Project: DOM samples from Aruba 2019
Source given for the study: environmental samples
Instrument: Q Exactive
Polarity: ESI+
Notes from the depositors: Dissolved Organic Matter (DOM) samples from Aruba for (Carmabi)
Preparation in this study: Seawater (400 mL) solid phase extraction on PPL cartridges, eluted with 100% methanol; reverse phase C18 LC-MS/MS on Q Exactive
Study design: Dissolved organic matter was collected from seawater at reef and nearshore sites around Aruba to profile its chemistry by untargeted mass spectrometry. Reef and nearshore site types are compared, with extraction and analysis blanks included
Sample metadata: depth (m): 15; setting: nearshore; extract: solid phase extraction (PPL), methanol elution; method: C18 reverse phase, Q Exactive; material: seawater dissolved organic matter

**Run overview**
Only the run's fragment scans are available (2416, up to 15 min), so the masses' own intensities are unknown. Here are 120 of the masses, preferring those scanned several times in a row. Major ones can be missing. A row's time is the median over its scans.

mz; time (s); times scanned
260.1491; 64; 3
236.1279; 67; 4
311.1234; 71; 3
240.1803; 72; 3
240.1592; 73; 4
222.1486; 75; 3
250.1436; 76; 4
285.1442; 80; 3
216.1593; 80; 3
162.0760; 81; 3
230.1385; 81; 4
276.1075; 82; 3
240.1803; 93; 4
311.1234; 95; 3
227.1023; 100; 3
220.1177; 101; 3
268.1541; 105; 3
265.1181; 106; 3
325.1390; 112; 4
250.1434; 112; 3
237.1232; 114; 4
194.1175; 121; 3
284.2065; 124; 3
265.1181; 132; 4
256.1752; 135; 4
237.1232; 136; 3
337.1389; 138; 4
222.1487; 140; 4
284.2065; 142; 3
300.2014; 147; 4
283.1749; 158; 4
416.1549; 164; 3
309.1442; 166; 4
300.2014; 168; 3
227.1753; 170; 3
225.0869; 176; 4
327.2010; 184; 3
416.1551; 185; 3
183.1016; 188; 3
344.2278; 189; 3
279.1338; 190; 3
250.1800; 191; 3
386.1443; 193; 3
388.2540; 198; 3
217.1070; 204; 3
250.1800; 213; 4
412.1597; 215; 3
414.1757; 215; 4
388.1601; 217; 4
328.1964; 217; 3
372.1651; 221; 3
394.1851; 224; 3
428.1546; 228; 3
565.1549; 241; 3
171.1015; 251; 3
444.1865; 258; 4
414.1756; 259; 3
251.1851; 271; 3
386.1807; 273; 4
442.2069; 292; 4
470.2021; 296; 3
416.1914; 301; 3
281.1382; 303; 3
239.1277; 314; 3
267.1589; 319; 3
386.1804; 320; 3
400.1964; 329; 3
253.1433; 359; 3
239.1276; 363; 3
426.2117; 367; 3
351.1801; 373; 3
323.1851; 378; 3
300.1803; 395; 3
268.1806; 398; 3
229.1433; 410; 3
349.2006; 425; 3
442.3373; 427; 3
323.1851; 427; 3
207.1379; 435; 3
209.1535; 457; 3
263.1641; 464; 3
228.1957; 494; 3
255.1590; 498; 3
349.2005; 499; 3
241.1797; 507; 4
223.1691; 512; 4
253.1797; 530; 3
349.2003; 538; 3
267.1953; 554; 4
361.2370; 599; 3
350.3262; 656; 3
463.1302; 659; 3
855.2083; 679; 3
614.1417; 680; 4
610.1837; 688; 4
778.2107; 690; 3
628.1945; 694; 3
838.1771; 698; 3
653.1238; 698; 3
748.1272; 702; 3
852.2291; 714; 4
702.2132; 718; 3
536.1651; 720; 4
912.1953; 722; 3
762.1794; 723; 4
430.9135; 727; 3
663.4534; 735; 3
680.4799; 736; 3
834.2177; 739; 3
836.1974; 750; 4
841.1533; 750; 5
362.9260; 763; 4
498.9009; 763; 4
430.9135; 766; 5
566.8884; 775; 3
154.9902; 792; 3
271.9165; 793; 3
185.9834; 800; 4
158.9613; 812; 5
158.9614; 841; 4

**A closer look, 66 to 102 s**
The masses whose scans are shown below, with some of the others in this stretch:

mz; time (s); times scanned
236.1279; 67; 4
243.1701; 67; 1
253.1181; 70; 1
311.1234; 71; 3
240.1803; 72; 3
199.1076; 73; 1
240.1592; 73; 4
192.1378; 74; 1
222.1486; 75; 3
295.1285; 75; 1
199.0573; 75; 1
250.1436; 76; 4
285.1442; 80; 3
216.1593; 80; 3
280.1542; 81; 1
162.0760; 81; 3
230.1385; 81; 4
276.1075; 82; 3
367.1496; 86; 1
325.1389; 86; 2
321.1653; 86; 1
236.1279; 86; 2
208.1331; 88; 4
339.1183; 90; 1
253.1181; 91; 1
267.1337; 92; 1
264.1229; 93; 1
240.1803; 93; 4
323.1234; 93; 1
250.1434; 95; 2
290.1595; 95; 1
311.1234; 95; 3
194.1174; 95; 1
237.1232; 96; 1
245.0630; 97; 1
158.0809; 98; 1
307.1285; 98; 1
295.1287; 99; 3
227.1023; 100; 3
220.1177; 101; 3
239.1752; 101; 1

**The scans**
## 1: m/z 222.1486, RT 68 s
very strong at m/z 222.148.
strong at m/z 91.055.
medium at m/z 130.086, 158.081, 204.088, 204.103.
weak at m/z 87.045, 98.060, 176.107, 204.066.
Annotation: Composition C13H20NO2+; not identified further. Estimated probability 1.00.
Peak formulas, by exact mass:
  222.148 = C13H20NO2+ precursor
  176.107 = C11H14NO+ loss of C2H6O
  130.086 = C6H12NO2+ loss of C7H8
  98.060 = C5H8NO+ loss of C8H12O
  91.055 = C7H7+ loss of C6H13NO2
  87.045 = C4H7O2+ loss of C9H13N

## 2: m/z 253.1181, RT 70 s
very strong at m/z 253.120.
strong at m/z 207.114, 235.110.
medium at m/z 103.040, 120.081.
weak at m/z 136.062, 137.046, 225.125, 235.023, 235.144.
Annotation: Tentative composition C12H17N2O4+.

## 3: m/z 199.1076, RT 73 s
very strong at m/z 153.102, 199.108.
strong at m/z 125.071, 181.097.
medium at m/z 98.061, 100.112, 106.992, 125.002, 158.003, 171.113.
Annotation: Composition C9H15N2O3+; not identified further. Estimated probability 1.00.
Peak formulas, by exact mass:
  199.108 = C9H15N2O3+ precursor
  181.097 = C9H13N2O2+ loss of H2O
  171.113 = C8H15N2O2+ loss of CO
  153.102 = C8H13N2O+ loss of CH2O2
  125.071 = C6H9N2O+ loss of C3H6O2
  100.112 = C6H14N+ loss of C3HNO3
  98.061 = C5H8NO+ loss of C4H7NO2

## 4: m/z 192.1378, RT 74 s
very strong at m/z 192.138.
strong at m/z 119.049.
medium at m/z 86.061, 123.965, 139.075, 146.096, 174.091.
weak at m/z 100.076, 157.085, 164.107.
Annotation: [M+H]+ of C12H17NO; best candidate, uncertain: DEET, CCN(CC)C(=O)c1cccc(C)c1. This scan alone may not settle the call. Estimated probability 0.55.
Possible structures for C12H17NO [M+H]+ (probability):
  DEET, CCN(CC)C(=O)c1cccc(C)c1: 55%
  N,N-diethyl-4-methylbenzamide, CCN(CC)C(=O)c1ccc(C)cc1: 5%
  not listed: 40%
Peak formulas, by exact mass:
  192.138 = C12H18NO+ precursor
  164.107 = C10H14NO+ loss of C2H4
  146.096 = C10H12N+ loss of C2H6O
  119.049 = C8H7O+ loss of C4H11N
  100.076 = C5H10NO+ loss of C7H8
  86.061 = C4H8NO+ loss of C8H10

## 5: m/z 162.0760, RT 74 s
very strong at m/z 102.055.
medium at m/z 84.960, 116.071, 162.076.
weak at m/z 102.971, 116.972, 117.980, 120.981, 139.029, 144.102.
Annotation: Composition C6H12NO4+; not identified further. May be an in-source fragment. Estimated probability 0.96.
Peak formulas, by exact mass:
  162.076 = C6H12NO4+ precursor
  116.071 = C5H10NO2+ loss of CH2O2
  102.055 = C4H8NO2+ loss of C2H4O2

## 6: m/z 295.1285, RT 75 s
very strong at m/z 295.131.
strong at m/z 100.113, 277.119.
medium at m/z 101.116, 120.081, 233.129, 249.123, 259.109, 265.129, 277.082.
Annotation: Composition C14H19N2O5+; not identified further. Estimated probability 1.00.
Peak formulas, by exact mass:
  295.131 = C14H19N2O5+ precursor
  277.119 = C14H17N2O4+ loss of H2O
  233.129 = C13H17N2O2+ loss of CH2O3
  120.081 = C8H10N+ loss of C6H9NO5
  100.113 = C6H14N+ loss of C8H5NO5

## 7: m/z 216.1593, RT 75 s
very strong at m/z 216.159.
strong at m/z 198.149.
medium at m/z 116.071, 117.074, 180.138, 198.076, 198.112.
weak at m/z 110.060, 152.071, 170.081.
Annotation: Likely formula C11H21NO3 ([M+H]+, ion C11H22NO3+). Estimated probability 0.96.
Peak formulas, by exact mass:
  216.159 = C11H22NO3+ precursor
  198.149 = C11H20NO2+ loss of H2O
  180.138 = C11H18NO+ loss of 2 H2O
  116.071 = C5H10NO2+ loss of C6H12O
  110.060 = C6H8NO+

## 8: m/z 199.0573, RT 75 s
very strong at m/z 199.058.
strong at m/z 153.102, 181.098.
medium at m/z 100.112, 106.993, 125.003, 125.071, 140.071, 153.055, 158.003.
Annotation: Tentative composition C7H12NaO5+.

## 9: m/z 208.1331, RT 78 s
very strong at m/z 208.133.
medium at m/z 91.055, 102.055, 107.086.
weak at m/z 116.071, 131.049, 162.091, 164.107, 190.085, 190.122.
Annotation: Composition C12H18NO2+; not identified further. Estimated probability 1.00.
Peak formulas, by exact mass:
  208.133 = C12H18NO2+ precursor
  190.122 = C12H16NO+ loss of H2O
  164.107 = C10H14NO+ loss of C2H4O
  162.091 = C10H12NO+ loss of C2H6O
  131.049 = C9H7O+
  116.071 = C5H10NO2+ loss of C7H8
  107.086 = C8H11+ loss of C4H7NO2
  102.055 = C4H8NO2+ loss of C8H10
  91.055 = C7H7+ loss of C5H11NO2

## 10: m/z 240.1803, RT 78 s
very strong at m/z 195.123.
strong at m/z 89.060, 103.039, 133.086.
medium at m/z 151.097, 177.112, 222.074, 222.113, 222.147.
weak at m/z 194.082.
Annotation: Likely formula C10H22O5 ([M+NH4]+, ion C10H26NO5+). Estimated probability 0.92. Likely class: Organooxygen compounds.
Possible structures for C10H22O5 [M+NH4]+ (probability):
  3,6,9,12-Tetraoxatetradecan-1-ol, CCOCCOCCOCCOCCO: 43%
  not listed: 57%
Peak formulas, by exact mass:
  195.123 = C8H19O5+ loss of C2H7N
  177.112 = C8H17O4+
  151.097 = C6H15O4+ loss of C4H11NO
  103.039 = C4H7O3+
  89.060 = C4H9O2+

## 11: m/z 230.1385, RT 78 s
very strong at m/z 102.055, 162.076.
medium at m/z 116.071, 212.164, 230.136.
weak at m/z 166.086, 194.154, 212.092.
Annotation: Likely formula C11H19NO4 ([M+H]+, ion C11H20NO4+). Estimated probability 0.90. Likely class: Carboxylic acids and derivatives.
Peak formulas, by exact mass:
  162.076 = C6H12NO4+ loss of C5H8
  116.071 = C5H10NO2+ loss of C6H10O2
  102.055 = C4H8NO2+ loss of C7H12O2

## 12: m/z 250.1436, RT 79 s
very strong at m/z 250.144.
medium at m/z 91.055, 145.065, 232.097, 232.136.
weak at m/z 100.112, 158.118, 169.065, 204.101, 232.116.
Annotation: Composition C14H20NO3+; not identified further. Estimated probability 0.98.
Peak formulas, by exact mass:
  250.144 = C14H20NO3+ precursor
  204.101 = C12H14NO2+ loss of C2H6O
  169.065 = C12H9O+
  158.118 = C8H16NO2+ loss of C6H4O
  145.065 = C10H9O+ loss of C4H11NO2
  100.112 = C6H14N+ loss of C8H6O3
  91.055 = C7H7+ loss of C7H13NO3

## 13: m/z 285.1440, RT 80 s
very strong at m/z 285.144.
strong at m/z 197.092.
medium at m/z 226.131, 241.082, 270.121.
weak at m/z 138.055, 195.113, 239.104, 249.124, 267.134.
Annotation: Palythene, C13H20N2O5, [M+H]+, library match (level 2). SMILES C1(=NCC(=O)O)CC(O)(CO)CC(NC=CC)=C1OC Alternative with the same formula: CCC=NC1=C(OC)C(=NCC(=O)O)CC(O)(CO)C1.
Peak formulas, by exact mass:
  285.144 = C13H21N2O5+ precursor
  270.121 = C12H18N2O5+•
  267.134 = C13H19N2O4+ loss of H2O
  241.082 = C10H13N2O5+ loss of C3H8
  239.104 = C11H15N2O4+ loss of C2H6O
  226.131 = C11H18N2O3+•
  197.092 = C9H13N2O3+ loss of C4H8O2
  195.113 = C10H15N2O2+ loss of C3H6O3
  138.055 = C7H8NO2+ loss of C6H13NO3

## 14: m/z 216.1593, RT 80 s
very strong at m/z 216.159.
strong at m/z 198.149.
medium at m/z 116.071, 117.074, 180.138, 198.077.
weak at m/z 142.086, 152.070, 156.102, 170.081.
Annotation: Likely formula C11H21NO3 ([M+H]+, ion C11H22NO3+). Estimated probability 0.96.
Peak formulas, by exact mass:
  216.159 = C11H22NO3+ precursor
  198.149 = C11H20NO2+ loss of H2O
  180.138 = C11H18NO+ loss of 2 H2O
  156.102 = C8H14NO2+ loss of C3H8O
  142.086 = C7H12NO2+ loss of C4H10O
  116.071 = C5H10NO2+ loss of C6H12O

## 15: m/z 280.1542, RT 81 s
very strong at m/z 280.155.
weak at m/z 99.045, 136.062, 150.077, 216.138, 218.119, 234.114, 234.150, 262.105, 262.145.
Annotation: Composition C15H22NO4+; not identified further. Estimated probability 0.94.
Peak formulas, by exact mass:
  280.155 = C15H22NO4+ precursor
  262.145 = C15H20NO3+ loss of H2O
  234.150 = C14H20NO2+ loss of CH2O2
  234.114 = C13H16NO3+ loss of C2H6O
  218.119 = C13H16NO2+ loss of C2H6O2
  216.138 = C14H18NO+ loss of CH2O2 + H2O
  99.045 = C5H7O2+ loss of C10H15NO2

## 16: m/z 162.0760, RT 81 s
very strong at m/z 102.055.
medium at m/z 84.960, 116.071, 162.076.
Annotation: Likely formula C6H11NO4 ([M+H]+, ion C6H12NO4+). Estimated probability 0.97. Likely class: Carboxylic acids and derivatives.
Possible structures for C6H11NO4 [M+H]+ (probability):
  2-(ethylamino)butanedioic acid, CCNC(CC(=O)O)C(=O)O: 13%
  not listed: 87%
Peak formulas, by exact mass:
  162.076 = C6H12NO4+ precursor
  116.071 = C5H10NO2+ loss of CH2O2
  102.055 = C4H8NO2+ loss of C2H4O2

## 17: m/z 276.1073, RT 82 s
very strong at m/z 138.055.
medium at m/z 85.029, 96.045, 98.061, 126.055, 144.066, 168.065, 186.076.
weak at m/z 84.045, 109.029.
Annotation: Composition C11H18NO7+; not identified further. Estimated probability 1.00. Likely class: Organooxygen compounds.
Peak formulas, by exact mass:
  186.076 = C8H12NO4+ loss of C3H6O3
  168.065 = C8H10NO3+ loss of C3H8O4
  144.066 = C6H10NO3+ loss of C5H8O4
  138.055 = C7H8NO2+ loss of C4H10O5
  126.055 = C6H8NO2+ loss of C5H10O5
  98.061 = C5H8NO+ loss of C6H10O6
  96.045 = C5H6NO+ loss of C6H12O6
  85.029 = C4H5O2+ loss of C7H13NO5

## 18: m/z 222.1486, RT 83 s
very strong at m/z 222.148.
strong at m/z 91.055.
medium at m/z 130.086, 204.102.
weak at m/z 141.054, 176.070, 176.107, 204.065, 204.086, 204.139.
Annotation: Composition C13H20NO2+; not identified further. Estimated probability 1.00.
Peak formulas, by exact mass:
  222.148 = C13H20NO2+ precursor
  204.139 = C13H18NO+ loss of H2O
  176.107 = C11H14NO+ loss of C2H6O
  130.086 = C6H12NO2+ loss of C7H8
  91.055 = C7H7+ loss of C6H13NO2

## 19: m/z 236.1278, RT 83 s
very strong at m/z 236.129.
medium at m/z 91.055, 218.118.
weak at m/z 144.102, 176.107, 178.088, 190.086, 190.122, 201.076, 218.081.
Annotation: Composition C13H18NO3+; not identified further. Estimated probability 1.00.
Peak formulas, by exact mass:
  236.129 = C13H18NO3+ precursor
  218.118 = C13H16NO2+ loss of H2O
  190.086 = C11H12NO2+ loss of C2H6O
  176.107 = C11H14NO+ loss of C2H4O2
  144.102 = C7H14NO2+ loss of C6H4O
  91.055 = C7H7+ loss of C6H11NO3

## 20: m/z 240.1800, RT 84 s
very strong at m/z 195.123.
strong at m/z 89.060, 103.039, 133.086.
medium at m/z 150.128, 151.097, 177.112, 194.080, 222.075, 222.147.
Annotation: Likely formula C10H22O5 ([M+NH4]+, ion C10H26NO5+). Estimated probability 0.92. Likely class: Organooxygen compounds.
Possible structures for C10H22O5 [M+NH4]+ (probability):
  3,6,9,12-Tetraoxatetradecan-1-ol, CCOCCOCCOCCOCCO: 43%
  not listed: 57%
Peak formulas, by exact mass:
  195.123 = C8H19O5+ loss of C2H7N
  177.112 = C8H17O4+
  151.097 = C6H15O4+ loss of C4H11NO
  150.128 = C10H16N+
  103.039 = C4H7O3+
  89.060 = C4H9O2+

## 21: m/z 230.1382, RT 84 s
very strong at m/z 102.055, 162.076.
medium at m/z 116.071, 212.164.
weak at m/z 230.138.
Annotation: Likely formula C11H19NO4 ([M+H]+, ion C11H20NO4+). Estimated probability 0.91. Likely class: Carboxylic acids and derivatives.
Peak formulas, by exact mass:
  230.138 = C11H20NO4+ precursor
  162.076 = C6H12NO4+ loss of C5H8
  116.071 = C5H10NO2+ loss of C6H10O2
  102.055 = C4H8NO2+ loss of C7H12O2

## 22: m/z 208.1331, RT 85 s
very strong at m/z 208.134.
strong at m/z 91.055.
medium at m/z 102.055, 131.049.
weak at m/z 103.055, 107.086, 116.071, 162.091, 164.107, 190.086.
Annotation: Composition C12H18NO2+; not identified further. Estimated probability 1.00.
Peak formulas, by exact mass:
  208.134 = C12H18NO2+ precursor
  164.107 = C10H14NO+ loss of C2H4O
  162.091 = C10H12NO+ loss of C2H6O
  131.049 = C9H7O+
  116.071 = C5H10NO2+ loss of C7H8
  107.086 = C8H11+ loss of C4H7NO2
  103.055 = C8H7+ loss of C4H11NO2
  102.055 = C4H8NO2+ loss of C8H10
  91.055 = C7H7+ loss of C5H11NO2

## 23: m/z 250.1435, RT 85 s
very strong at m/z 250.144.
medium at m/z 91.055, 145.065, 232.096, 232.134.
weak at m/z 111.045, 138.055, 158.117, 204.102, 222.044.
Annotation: Composition C14H20NO3+; not identified further. Estimated probability 0.99.
Peak formulas, by exact mass:
  250.144 = C14H20NO3+ precursor
  232.134 = C14H18NO2+ loss of H2O
  204.102 = C12H14NO2+ loss of C2H6O
  158.117 = C8H16NO2+ loss of C6H4O
  145.065 = C10H9O+ loss of C4H11NO2
  138.055 = C7H8NO2+ loss of C7H12O
  111.045 = C6H7O2+ loss of C8H13NO
  91.055 = C7H7+ loss of C7H13NO3

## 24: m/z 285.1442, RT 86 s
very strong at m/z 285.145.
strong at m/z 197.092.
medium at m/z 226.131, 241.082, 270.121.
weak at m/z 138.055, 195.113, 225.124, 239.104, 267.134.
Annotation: [M+H]+ of Palythene (C13H20N2O5); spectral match. CC=CNC1=C(OC)C(=NCC(=O)O)CC(O)(CO)C1 The spectrum does not separate it from CCC=NC1=C(OC)C(=NCC(=O)O)CC(O)(CO)C1.
Peak formulas, by exact mass:
  285.145 = C13H21N2O5+ precursor
  270.121 = C12H18N2O5+•
  267.134 = C13H19N2O4+ loss of H2O
  241.082 = C10H13N2O5+ loss of C3H8
  239.104 = C11H15N2O4+ loss of C2H6O
  226.131 = C11H18N2O3+•
  197.092 = C9H13N2O3+ loss of C4H8O2
  195.113 = C10H15N2O2+ loss of C3H6O3
  138.055 = C7H8NO2+ loss of C6H13NO3

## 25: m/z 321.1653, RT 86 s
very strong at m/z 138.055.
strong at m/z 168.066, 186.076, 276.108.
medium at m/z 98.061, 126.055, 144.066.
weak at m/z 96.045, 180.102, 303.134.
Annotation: Composition C13H25N2O7+; not identified further. Estimated probability 1.00. Likely class: Organooxygen compounds.
Peak formulas, by exact mass:
  276.108 = C11H18NO7+ loss of C2H7N
  186.076 = C8H12NO4+ loss of C5H13NO3
  168.066 = C8H10NO3+
  144.066 = C6H10NO3+ loss of C7H15NO4
  138.055 = C7H8NO2+
  126.055 = C6H8NO2+ loss of C7H17NO5
  98.061 = C5H8NO+

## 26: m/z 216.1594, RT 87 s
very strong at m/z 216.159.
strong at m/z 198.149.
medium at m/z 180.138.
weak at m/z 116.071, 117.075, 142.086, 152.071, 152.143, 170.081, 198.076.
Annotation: Likely formula C11H21NO3 ([M+H]+, ion C11H22NO3+). Estimated probability 0.96.
Peak formulas, by exact mass:
  216.159 = C11H22NO3+ precursor
  198.149 = C11H20NO2+ loss of H2O
  180.138 = C11H18NO+ loss of 2 H2O
  152.143 = C10H18N+ loss of CH2O2 + H2O
  142.086 = C7H12NO2+ loss of C4H10O
  116.071 = C5H10NO2+ loss of C6H12O

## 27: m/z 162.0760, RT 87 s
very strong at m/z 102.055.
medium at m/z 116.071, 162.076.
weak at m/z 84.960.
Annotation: Likely formula C6H11NO4 ([M+H]+, ion C6H12NO4+). Estimated probability 0.98. Likely class: Carboxylic acids and derivatives.
Possible structures for C6H11NO4 [M+H]+ (probability):
  2-(ethylamino)butanedioic acid, CCNC(CC(=O)O)C(=O)O: 13%
  not listed: 87%
Peak formulas, by exact mass:
  162.076 = C6H12NO4+ precursor
  116.071 = C5H10NO2+ loss of CH2O2
  102.055 = C4H8NO2+ loss of C2H4O2

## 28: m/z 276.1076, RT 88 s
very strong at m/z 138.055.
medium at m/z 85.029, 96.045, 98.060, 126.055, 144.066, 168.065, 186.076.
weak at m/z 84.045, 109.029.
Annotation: Composition C11H18NO7+; not identified further. Estimated probability 1.00. Likely class: Organooxygen compounds.
Peak formulas, by exact mass:
  186.076 = C8H12NO4+ loss of C3H6O3
  168.065 = C8H10NO3+ loss of C3H8O4
  144.066 = C6H10NO3+ loss of C5H8O4
  138.055 = C7H8NO2+ loss of C4H10O5
  126.055 = C6H8NO2+ loss of C5H10O5
  98.060 = C5H8NO+ loss of C6H10O6
  96.045 = C5H6NO+ loss of C6H12O6
  85.029 = C4H5O2+ loss of C7H13NO5

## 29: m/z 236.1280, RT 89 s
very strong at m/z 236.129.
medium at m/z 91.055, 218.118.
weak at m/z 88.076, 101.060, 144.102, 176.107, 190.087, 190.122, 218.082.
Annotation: Composition C13H18NO3+; not identified further. Estimated probability 1.00.
Peak formulas, by exact mass:
  236.129 = C13H18NO3+ precursor
  218.118 = C13H16NO2+ loss of H2O
  190.122 = C12H16NO+ loss of CH2O2
  190.087 = C11H12NO2+ loss of C2H6O
  176.107 = C11H14NO+ loss of C2H4O2
  144.102 = C7H14NO2+ loss of C6H4O
  101.060 = C5H9O2+ loss of C8H9NO
  91.055 = C7H7+ loss of C6H11NO3
  88.076 = C4H10NO+ loss of C9H8O2

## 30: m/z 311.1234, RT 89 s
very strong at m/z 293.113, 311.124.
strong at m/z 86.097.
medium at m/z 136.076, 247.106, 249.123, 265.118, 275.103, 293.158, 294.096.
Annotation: Composition C14H19N2O6+; not identified further. Estimated probability 1.00.
Peak formulas, by exact mass:
  311.124 = C14H19N2O6+ precursor
  293.113 = C14H17N2O5+ loss of H2O
  275.103 = C14H15N2O4+ loss of 2 H2O
  265.118 = C13H17N2O4+ loss of CH2O2
  249.123 = C13H17N2O3+ loss of CH2O3
  136.076 = C8H10NO+ loss of C6H9NO5
  86.097 = C5H12N+

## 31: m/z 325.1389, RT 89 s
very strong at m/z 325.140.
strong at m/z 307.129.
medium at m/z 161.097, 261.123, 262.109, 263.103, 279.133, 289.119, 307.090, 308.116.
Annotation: Composition C15H21N2O6+; not identified further. Estimated probability 0.99.
Peak formulas, by exact mass:
  325.140 = C15H21N2O6+ precursor
  307.129 = C15H19N2O5+ loss of H2O
  289.119 = C15H17N2O4+ loss of 2 H2O
  263.103 = C13H15N2O4+ loss of C2H6O2
  262.109 = C14H16NO4+ loss of CH5NO2
  261.123 = C14H17N2O3+ loss of CH2O2 + H2O
  161.097 = C11H13O+ loss of C4H8N2O5

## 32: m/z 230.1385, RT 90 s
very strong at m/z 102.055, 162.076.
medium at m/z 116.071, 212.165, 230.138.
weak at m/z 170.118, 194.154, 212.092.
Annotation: Likely formula C11H19NO4 ([M+H]+, ion C11H20NO4+). Estimated probability 0.90.
Peak formulas, by exact mass:
  230.138 = C11H20NO4+ precursor
  162.076 = C6H12NO4+ loss of C5H8
  116.071 = C5H10NO2+ loss of C6H10O2
  102.055 = C4H8NO2+ loss of C7H12O2

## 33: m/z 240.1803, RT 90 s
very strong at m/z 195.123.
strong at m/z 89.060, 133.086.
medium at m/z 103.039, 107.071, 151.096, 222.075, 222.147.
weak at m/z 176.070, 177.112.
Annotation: Likely formula C10H22O5 ([M+NH4]+, ion C10H26NO5+). Estimated probability 0.92. Likely class: Organooxygen compounds.
Possible structures for C10H22O5 [M+NH4]+ (probability):
  3,6,9,12-Tetraoxatetradecan-1-ol, CCOCCOCCOCCOCCO: 43%
  not listed: 57%
Peak formulas, by exact mass:
  195.123 = C8H19O5+ loss of C2H7N
  177.112 = C8H17O4+
  151.096 = C6H15O4+ loss of C4H11NO
  107.071 = C4H11O3+ loss of C6H15NO2
  103.039 = C4H7O3+
  89.060 = C4H9O2+

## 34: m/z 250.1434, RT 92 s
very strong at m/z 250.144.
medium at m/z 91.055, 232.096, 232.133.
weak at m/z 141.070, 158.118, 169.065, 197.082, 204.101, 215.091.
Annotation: Composition C14H20NO3+; not identified further. Estimated probability 0.99.
Peak formulas, by exact mass:
  250.144 = C14H20NO3+ precursor
  232.133 = C14H18NO2+ loss of H2O
  204.101 = C12H14NO2+ loss of C2H6O
  169.065 = C12H9O+
  158.118 = C8H16NO2+ loss of C6H4O
  141.070 = C11H9+
  91.055 = C7H7+ loss of C7H13NO3

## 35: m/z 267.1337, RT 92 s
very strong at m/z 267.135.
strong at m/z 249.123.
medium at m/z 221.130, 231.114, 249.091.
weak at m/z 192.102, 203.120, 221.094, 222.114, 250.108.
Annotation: Composition C13H19N2O4+; not identified further. Estimated probability 0.91.
Peak formulas, by exact mass:
  267.135 = C13H19N2O4+ precursor
  250.108 = C13H16NO4+ loss of NH3
  249.123 = C13H17N2O3+ loss of H2O
  231.114 = C13H15N2O2+ loss of 2 H2O
  222.114 = C12H16NO3+ loss of CH3NO
  221.130 = C12H17N2O2+ loss of CH2O2
  192.102 = C11H14NO2+ loss of C2H5NO2

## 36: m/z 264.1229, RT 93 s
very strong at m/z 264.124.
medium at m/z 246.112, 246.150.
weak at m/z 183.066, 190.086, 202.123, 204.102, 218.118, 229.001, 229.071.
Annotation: Composition C14H18NO4+; not identified further. Estimated probability 0.99.
Peak formulas, by exact mass:
  264.124 = C14H18NO4+ precursor
  246.112 = C14H16NO3+ loss of H2O
  218.118 = C13H16NO2+ loss of CH2O2
  204.102 = C12H14NO2+ loss of C2H4O2
  202.123 = C13H16NO+ loss of CH2O3
  190.086 = C11H12NO2+ loss of C3H6O2
  183.066 = C9H11O4+ loss of C5H7N

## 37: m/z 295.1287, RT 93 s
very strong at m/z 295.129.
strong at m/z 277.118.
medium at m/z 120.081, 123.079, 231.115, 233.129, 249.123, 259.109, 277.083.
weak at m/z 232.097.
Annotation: Composition C14H19N2O5+; not identified further. Estimated probability 0.99.
Peak formulas, by exact mass:
  295.129 = C14H19N2O5+ precursor
  277.118 = C14H17N2O4+ loss of H2O
  249.123 = C13H17N2O3+ loss of CH2O2
  233.129 = C13H17N2O2+ loss of CH2O3
  232.097 = C13H14NO3+ loss of CH5NO2
  120.081 = C8H10N+ loss of C6H9NO5

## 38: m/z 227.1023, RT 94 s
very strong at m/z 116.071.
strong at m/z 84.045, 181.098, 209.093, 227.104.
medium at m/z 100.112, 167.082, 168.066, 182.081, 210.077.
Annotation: Likely formula C10H14N2O4 ([M+H]+, ion C10H15N2O4+). Estimated probability 0.84. Likely class: Carboxylic acids and derivatives.
Peak formulas, by exact mass:
  227.104 = C10H15N2O4+ precursor
  210.077 = C10H12NO4+ loss of NH3
  209.093 = C10H13N2O3+ loss of H2O
  182.081 = C9H12NO3+ loss of CH3NO
  181.098 = C9H13N2O2+ loss of CH2O2
  168.066 = C8H10NO3+ loss of C2H5NO
  167.082 = C8H11N2O2+ loss of C2H4O2
  116.071 = C5H10NO2+ loss of C5H5NO2
  84.045 = C4H6NO+ loss of C6H9NO3

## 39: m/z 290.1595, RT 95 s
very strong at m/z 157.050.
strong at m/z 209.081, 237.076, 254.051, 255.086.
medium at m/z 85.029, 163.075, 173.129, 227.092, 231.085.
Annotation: Tentative composition C13H24NO6+. Estimated probability 0.58.
Peak formulas, by exact mass:
  227.092 = C11H15O5+
  209.081 = C11H13O4+
  163.075 = C10H11O2+
  157.050 = C7H9O4+ loss of C6H15NO2
  85.029 = C4H5O2+

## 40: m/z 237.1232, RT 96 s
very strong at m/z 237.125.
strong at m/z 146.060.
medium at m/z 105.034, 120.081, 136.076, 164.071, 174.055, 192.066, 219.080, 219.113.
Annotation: Composition C12H17N2O3+; not identified further. Estimated probability 1.00.
Peak formulas, by exact mass:
  237.125 = C12H17N2O3+ precursor
  219.113 = C12H15N2O2+ loss of H2O
  192.066 = C10H10NO3+ loss of C2H7N
  174.055 = C10H8NO2+
  164.071 = C9H10NO2+ loss of C3H7NO
  146.060 = C9H8NO+ loss of C3H9NO2
  136.076 = C8H10NO+ loss of C4H7NO2
  120.081 = C8H10N+ loss of C4H7NO3
  105.034 = C7H5O+ loss of C5H12N2O2

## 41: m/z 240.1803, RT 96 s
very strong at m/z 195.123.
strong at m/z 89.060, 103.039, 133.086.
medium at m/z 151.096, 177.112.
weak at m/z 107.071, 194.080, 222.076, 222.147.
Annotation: Likely formula C10H22O5 ([M+NH4]+, ion C10H26NO5+). Estimated probability 0.94. Likely class: Organooxygen compounds.
Possible structures for C10H22O5 [M+NH4]+ (probability):
  3,6,9,12-Tetraoxatetradecan-1-ol, CCOCCOCCOCCOCCO: 43%
  not listed: 57%
Peak formulas, by exact mass:
  195.123 = C8H19O5+ loss of C2H7N
  177.112 = C8H17O4+
  151.096 = C6H15O4+ loss of C4H11NO
  107.071 = C4H11O3+ loss of C6H15NO2
  103.039 = C4H7O3+
  89.060 = C4H9O2+

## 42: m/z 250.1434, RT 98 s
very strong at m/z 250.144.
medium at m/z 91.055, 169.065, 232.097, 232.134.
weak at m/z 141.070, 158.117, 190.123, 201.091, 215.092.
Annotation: Composition C14H20NO3+; not identified further. Estimated probability 0.98.
Peak formulas, by exact mass:
  250.144 = C14H20NO3+ precursor
  232.134 = C14H18NO2+ loss of H2O
  201.091 = C13H13O2+
  190.123 = C12H16NO+ loss of C2H4O2
  169.065 = C12H9O+
  158.117 = C8H16NO2+ loss of C6H4O
  141.070 = C11H9+
  91.055 = C7H7+ loss of C7H13NO3

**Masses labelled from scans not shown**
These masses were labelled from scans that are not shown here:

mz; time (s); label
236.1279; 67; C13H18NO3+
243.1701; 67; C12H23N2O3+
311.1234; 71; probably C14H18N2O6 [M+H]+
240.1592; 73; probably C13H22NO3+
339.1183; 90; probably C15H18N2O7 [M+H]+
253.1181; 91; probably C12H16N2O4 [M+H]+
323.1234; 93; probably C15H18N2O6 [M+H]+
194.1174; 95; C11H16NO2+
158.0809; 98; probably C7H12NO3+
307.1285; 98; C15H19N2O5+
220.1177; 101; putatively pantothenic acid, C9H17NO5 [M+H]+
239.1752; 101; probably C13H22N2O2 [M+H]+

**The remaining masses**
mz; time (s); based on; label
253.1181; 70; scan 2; tentatively C12H17N2O4+
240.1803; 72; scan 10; probably C10H22O5 [M+NH4]+
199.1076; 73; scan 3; C9H15N2O3+
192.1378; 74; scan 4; tentatively DEET, C12H17NO [M+H]+
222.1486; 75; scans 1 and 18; C13H20NO2+
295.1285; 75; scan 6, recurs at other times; C14H19N2O5+ (perhaps background, or a peak's tail)
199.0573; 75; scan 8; tentatively C7H12NaO5+
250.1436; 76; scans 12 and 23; C14H20NO3+
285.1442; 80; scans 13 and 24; putatively Palythene or an isomer, C13H20N2O5 [M+H]+
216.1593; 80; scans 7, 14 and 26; probably C11H21NO3 [M+H]+
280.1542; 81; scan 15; C15H22NO4+
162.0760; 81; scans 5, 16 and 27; probably C6H11NO4 [M+H]+
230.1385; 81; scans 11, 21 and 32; probably C11H19NO4 [M+H]+
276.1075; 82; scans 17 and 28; C11H18NO7+
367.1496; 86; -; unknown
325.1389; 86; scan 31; C15H21N2O6+
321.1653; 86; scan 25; C13H25N2O7+
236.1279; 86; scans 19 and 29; C13H18NO3+
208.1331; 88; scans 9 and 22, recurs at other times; C12H18NO2+ (perhaps background, or a peak's tail)
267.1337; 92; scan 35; C13H19N2O4+
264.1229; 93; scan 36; C14H18NO4+
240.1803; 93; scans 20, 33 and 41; probably C10H22O5 [M+NH4]+
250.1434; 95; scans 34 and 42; C14H20NO3+
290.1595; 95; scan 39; tentatively C13H24NO6+
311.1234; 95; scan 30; C14H19N2O6+
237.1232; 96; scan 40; C12H17N2O3+
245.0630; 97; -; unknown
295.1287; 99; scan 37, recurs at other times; C14H19N2O5+ (perhaps background, or a peak's tail)
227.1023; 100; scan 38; probably C10H14N2O4 [M+H]+